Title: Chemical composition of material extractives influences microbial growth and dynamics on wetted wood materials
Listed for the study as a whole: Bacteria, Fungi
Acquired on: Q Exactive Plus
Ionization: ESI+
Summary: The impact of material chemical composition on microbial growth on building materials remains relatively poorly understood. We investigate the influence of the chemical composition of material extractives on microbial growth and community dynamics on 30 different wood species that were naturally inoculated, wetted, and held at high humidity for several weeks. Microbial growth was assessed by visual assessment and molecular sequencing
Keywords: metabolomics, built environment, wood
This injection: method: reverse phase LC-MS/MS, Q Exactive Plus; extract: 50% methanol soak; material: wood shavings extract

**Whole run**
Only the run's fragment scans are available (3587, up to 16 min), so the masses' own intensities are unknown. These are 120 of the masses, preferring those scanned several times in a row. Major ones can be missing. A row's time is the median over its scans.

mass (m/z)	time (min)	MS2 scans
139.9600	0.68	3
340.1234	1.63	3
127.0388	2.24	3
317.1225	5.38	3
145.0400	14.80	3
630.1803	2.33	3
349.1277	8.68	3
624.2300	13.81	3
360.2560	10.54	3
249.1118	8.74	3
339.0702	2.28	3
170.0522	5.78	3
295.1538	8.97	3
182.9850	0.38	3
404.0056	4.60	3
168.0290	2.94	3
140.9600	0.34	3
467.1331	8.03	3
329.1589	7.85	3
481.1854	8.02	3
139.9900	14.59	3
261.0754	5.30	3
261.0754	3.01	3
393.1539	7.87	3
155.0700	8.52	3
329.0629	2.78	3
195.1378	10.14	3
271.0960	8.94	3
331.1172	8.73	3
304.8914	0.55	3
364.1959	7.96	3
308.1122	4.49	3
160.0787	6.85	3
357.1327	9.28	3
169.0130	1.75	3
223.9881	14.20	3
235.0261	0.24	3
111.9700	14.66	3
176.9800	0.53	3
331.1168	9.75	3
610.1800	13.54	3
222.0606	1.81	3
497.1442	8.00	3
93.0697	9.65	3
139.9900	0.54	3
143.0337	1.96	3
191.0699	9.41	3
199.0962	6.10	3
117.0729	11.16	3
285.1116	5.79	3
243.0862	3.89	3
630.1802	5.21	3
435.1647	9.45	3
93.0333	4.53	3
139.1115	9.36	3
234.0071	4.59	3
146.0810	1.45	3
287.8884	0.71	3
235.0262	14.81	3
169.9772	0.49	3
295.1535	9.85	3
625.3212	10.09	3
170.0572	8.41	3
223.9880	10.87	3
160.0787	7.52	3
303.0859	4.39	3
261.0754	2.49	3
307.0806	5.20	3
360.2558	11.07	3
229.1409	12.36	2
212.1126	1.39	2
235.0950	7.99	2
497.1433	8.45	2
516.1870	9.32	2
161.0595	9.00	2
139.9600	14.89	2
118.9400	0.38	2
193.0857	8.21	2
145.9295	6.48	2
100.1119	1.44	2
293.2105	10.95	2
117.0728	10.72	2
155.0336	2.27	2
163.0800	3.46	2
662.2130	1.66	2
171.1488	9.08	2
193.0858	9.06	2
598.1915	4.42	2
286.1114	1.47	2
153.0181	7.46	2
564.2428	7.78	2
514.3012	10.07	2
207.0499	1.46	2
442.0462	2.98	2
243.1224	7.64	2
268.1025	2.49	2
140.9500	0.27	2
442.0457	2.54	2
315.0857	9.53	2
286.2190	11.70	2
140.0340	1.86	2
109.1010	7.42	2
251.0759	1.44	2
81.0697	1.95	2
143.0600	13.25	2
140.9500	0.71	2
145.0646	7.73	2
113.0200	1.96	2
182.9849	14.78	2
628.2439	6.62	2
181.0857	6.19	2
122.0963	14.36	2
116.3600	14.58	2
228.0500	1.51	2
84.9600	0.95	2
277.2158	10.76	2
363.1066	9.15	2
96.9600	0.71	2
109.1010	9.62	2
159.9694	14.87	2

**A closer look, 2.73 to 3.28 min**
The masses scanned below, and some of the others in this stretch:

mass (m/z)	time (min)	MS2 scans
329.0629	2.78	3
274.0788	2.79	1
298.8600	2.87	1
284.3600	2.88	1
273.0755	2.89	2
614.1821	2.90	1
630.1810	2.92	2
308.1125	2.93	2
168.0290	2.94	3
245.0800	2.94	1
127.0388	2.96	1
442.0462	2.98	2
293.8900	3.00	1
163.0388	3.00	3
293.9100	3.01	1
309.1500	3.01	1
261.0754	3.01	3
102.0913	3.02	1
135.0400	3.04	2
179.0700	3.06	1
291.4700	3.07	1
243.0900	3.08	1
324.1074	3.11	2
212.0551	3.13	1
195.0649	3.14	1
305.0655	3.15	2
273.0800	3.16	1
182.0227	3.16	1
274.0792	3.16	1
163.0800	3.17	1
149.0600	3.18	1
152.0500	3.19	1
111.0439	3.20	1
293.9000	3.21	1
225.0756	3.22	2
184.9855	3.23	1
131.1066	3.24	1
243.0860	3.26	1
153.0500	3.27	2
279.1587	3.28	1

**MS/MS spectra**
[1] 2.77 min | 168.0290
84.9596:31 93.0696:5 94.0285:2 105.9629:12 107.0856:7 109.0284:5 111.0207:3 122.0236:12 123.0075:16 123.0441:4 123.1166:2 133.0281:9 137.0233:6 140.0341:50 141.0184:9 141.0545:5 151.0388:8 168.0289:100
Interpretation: Peaks explained: 141.0184 C6H5O4+, 140.0341 C6H6NO3+, 122.0236 C6H4NO2+, 109.0284 C6H5O2+. Ion C7H6NO4+, likely [M+H]+ of C7H5NO4; structure open.

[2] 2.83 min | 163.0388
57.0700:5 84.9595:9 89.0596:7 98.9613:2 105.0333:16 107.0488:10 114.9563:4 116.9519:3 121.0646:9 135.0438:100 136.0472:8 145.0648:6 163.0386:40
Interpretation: Ion formula C9H7O3+; adduct and structure open.

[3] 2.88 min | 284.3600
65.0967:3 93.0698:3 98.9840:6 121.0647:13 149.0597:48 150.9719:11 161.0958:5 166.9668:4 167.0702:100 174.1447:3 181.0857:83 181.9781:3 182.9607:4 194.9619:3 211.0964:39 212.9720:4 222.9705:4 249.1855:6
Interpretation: No annotation.

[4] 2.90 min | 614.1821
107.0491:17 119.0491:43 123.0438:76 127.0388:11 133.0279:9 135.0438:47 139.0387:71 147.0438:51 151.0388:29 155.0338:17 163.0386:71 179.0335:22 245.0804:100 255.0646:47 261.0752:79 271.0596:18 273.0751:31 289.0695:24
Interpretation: Ranked ion formulas (unconfirmed): C25H32N3O15+ 0.19; C23H37NO16P+ 0.14. Low-mass fragments fit 155.0338 C7H7O4+, 139.0387 C7H7O3+, 127.0388 C6H7O3+, 123.0438 C7H7O2+, 107.0491 C7H7O+.

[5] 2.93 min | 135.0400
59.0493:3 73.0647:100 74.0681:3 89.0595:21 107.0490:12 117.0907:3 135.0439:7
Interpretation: Unknown.

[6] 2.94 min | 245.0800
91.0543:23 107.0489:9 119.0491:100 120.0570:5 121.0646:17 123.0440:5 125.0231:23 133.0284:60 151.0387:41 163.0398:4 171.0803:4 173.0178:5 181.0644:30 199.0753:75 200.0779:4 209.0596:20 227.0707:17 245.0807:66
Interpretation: Ion formula C14H13O4+; adduct and structure open.

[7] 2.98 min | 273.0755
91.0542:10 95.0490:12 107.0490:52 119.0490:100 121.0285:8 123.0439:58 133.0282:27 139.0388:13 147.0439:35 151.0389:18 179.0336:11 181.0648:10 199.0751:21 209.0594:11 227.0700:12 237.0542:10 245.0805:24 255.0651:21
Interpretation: Peaks explained: 147.0439 C9H7O2+, 123.0439 C7H7O2+, 119.0490 C8H7O+, 107.0490 C7H7O+. Ion C15H13O5+, likely [M+H]+ of C15H12O5; structure open.

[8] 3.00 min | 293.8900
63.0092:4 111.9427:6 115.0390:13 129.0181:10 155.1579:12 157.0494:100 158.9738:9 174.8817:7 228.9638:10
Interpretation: No annotation.

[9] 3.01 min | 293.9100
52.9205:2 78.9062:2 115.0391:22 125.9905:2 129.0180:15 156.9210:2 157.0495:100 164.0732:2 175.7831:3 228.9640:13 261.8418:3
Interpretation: Unassigned.

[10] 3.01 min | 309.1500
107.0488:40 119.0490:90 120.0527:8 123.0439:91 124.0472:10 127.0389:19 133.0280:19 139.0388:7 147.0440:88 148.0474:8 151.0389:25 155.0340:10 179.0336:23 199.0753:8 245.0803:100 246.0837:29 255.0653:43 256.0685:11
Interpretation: Low-mass fragments fit 139.0388 C7H7O3+, 127.0389 C6H7O3+, 123.0439 C7H7O2+, 107.0488 C7H7O+.

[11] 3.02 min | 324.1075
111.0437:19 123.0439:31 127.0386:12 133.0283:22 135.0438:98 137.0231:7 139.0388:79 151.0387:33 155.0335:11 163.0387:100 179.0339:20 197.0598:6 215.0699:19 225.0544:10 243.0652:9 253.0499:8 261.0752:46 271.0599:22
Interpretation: Fragment formulas: 261.0752 C14H13O5+, 163.0387 C9H7O3+, 151.0387 C8H7O3+, 139.0388 C7H7O3+, 135.0438 C8H7O2+, 123.0439 C7H7O2+. Ion formula C15H18NO7+; adduct and structure open.

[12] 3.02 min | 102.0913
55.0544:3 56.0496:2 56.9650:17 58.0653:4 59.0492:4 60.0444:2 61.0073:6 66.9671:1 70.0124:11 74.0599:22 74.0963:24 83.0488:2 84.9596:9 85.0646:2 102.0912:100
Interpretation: Assigned product ions: 74.0963 C4H12N+, 74.0599 C3H8NO+. Ion formula C5H12NO+; adduct and structure open.

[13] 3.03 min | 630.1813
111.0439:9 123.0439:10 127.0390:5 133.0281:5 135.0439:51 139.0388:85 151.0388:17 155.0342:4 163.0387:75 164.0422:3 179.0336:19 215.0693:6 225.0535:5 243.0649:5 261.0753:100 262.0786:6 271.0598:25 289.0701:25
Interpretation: Peaks explained: 261.0753 C14H13O5+, 139.0388 C7H7O3+. Ion C30H32NO14+, likely [M+NH4]+ of C30H28O14; structure open.

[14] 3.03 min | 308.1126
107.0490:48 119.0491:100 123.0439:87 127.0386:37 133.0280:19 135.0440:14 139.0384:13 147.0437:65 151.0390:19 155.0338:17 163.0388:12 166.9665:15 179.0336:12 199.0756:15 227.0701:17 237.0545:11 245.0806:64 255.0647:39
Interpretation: Peaks explained: 255.0647 C15H11O4+, 245.0806 C14H13O4+, 147.0437 C9H7O2+, 123.0439 C7H7O2+, 119.0491 C8H7O+, 107.0490 C7H7O+. Ion C15H18NO6+, likely [M+NH4]+ of C15H14O6; structure open.

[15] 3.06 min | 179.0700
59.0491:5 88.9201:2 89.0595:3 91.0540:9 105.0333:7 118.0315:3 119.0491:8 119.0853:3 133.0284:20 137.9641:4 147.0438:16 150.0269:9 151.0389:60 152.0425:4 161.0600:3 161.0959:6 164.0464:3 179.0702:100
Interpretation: Assigned ions: 151.0389 C8H7O3+, 147.0438 C9H7O2+, 133.0284 C8H5O2+. Ion formula C10H11O3+; adduct and structure open.

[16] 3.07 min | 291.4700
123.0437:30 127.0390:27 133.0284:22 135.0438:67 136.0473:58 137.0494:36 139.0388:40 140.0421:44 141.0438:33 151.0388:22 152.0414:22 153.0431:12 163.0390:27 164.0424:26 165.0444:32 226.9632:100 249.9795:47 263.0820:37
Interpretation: Unassigned.

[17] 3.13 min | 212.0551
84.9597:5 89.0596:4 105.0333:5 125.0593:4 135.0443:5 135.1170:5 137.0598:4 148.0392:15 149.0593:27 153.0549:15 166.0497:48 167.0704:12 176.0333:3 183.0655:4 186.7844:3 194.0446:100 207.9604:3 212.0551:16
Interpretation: Ion C9H10NO5+, likely [M+H]+ of C9H9NO5; structure open.
Structure candidates for C9H9NO5 [M+H]+, most likely first: O=CC1=CC=C(C(=O)O)NC(C(=O)O)C1, p=0.04; DIMBOA, COc1ccc2c(c1)OC(O)C(=O)N2O, p=0.04; O=CC(C(=O)O)=C1C=CNC(C(=O)O)C1, p=0.04; not listed, p=0.88

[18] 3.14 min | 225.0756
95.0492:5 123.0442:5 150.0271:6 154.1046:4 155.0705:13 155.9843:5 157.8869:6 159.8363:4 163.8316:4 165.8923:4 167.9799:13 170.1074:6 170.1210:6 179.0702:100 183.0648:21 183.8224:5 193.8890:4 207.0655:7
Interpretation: Ion C11H13O5+, likely [M+H]+ of C11H12O5; structure open.

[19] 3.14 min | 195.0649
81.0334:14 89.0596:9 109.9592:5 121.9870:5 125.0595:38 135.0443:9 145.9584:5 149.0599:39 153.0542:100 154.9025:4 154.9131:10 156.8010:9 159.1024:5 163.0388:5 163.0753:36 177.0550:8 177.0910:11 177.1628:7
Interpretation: Fragments: 153.0542 C8H9O3+, 149.0599 C9H9O2+, 125.0595 C7H9O2+, 81.0334 C5H5O+. Ion C10H11O4+, likely [M+H]+ of C10H10O4; structure open.
Structure candidates for C10H10O4 [M+H]+, most likely first: Vanillin acetate, COc1cc(C=O)ccc1OC(C)=O, p=0.35; (5-formyl-2-methoxyphenyl) acetate, COc1ccc(C=O)cc1OC(C)=O, p=0.07; not listed, p=0.58

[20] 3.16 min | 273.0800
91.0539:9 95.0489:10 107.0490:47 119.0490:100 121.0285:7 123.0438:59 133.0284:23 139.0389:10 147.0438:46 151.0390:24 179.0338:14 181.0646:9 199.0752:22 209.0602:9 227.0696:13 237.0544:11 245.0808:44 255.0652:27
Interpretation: Low-mass fragments fit 139.0389 C7H7O3+, 123.0438 C7H7O2+, 107.0490 C7H7O+, 95.0489 C6H7O+, 91.0539 C7H7+.

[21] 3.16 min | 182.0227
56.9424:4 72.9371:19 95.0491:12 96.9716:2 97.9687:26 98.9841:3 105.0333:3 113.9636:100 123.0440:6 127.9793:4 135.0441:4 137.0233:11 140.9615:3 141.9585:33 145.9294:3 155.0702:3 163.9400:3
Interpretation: Reads as inorganic or metal-containing ion.

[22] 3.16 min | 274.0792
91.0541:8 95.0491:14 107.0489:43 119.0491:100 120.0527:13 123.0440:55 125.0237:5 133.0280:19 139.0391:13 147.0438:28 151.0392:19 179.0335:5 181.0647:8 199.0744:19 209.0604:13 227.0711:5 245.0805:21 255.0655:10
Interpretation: Ranked ion formulas (unconfirmed): C11H13N3NaO4+ 0.11. Low-mass fragments fit 139.0391 C7H7O3+, 123.0440 C7H7O2+, 107.0489 C7H7O+, 95.0491 C6H7O+, 91.0541 C7H7+.

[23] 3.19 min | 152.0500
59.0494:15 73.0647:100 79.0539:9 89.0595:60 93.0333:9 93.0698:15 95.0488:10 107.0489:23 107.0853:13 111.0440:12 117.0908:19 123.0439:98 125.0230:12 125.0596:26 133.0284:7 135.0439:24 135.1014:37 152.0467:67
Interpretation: Low-mass fragments fit 89.0595 C4H9O2+, 73.0647 C4H9O+, 59.0494 C3H7O+.

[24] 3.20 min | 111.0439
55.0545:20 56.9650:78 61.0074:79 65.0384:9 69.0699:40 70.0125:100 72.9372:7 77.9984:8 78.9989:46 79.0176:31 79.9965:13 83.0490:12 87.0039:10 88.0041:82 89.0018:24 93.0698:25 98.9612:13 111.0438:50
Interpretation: Fragment formulas: 83.0490 C5H7O+, 79.0176 C5H3O+, 65.0384 C5H5+, 55.0545 C4H7+. Ion formula C6H7O2+; adduct and structure open. May be an in-source fragment. Some main peaks are unassigned, so the spectrum may be mixed.

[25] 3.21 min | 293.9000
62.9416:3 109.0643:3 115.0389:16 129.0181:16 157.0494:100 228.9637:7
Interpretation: Unknown.

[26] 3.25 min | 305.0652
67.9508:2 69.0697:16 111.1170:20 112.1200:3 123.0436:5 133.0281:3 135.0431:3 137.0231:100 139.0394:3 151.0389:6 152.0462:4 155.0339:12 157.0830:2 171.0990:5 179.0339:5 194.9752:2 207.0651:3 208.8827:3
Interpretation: Assigned ions: 179.0339 C9H7O4+, 155.0339 C7H7O4+, 151.0389 C8H7O3+, 137.0231 C7H5O3+. Ion C15H13O7+, likely [M+H]+ of C15H12O7; structure open.
Structure candidates for C15H12O7 [M+H]+, most likely first: Dihydrorobinetin, O=C1c2ccc(O)cc2OC(c2cc(O)c(O)c(O)c2)C1O, p=0.11; not listed, p=0.89

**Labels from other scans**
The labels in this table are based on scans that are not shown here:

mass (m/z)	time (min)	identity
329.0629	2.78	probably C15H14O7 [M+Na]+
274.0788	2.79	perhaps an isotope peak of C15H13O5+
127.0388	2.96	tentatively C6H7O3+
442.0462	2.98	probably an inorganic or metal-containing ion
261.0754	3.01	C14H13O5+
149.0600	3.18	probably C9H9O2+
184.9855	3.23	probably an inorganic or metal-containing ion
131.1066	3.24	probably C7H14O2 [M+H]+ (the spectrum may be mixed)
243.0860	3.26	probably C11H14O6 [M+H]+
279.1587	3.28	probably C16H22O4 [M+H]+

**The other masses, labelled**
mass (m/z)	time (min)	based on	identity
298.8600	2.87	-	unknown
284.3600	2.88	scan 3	unknown
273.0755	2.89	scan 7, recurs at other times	probably C15H12O5 [M+H]+ (perhaps background, or a peak's tail)
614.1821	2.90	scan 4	unknown
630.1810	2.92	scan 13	probably C30H28O14 [M+NH4]+
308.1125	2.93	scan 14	probably C15H14O6 [M+NH4]+
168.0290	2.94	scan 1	probably C7H5NO4 [M+H]+
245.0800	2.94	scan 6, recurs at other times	C14H13O4+ (perhaps background, or a peak's tail)
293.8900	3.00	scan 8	unknown
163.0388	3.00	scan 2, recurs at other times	C9H7O3+ (perhaps background, or a peak's tail)
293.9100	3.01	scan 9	unknown
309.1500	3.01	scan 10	unknown
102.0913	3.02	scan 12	C5H12NO+
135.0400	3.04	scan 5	unknown
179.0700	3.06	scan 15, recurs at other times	C10H11O3+ (perhaps background, or a peak's tail)
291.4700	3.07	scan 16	unknown
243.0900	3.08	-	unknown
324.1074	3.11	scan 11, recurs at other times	C15H18NO7+ (perhaps background, or a peak's tail)
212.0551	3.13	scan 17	probably C9H9NO5 [M+H]+
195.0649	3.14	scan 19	probably C10H10O4 [M+H]+
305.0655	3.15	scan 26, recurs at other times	probably C15H12O7 [M+H]+ (perhaps background, or a peak's tail)
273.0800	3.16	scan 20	unknown
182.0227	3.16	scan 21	probably an inorganic or metal-containing ion
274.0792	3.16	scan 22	unknown
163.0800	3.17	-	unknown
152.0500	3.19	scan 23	unknown
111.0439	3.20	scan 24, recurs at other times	probably C6H7O2+ (the spectrum may be mixed) (perhaps background, or a peak's tail)
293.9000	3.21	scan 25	unknown
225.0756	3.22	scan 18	probably C11H12O5 [M+H]+
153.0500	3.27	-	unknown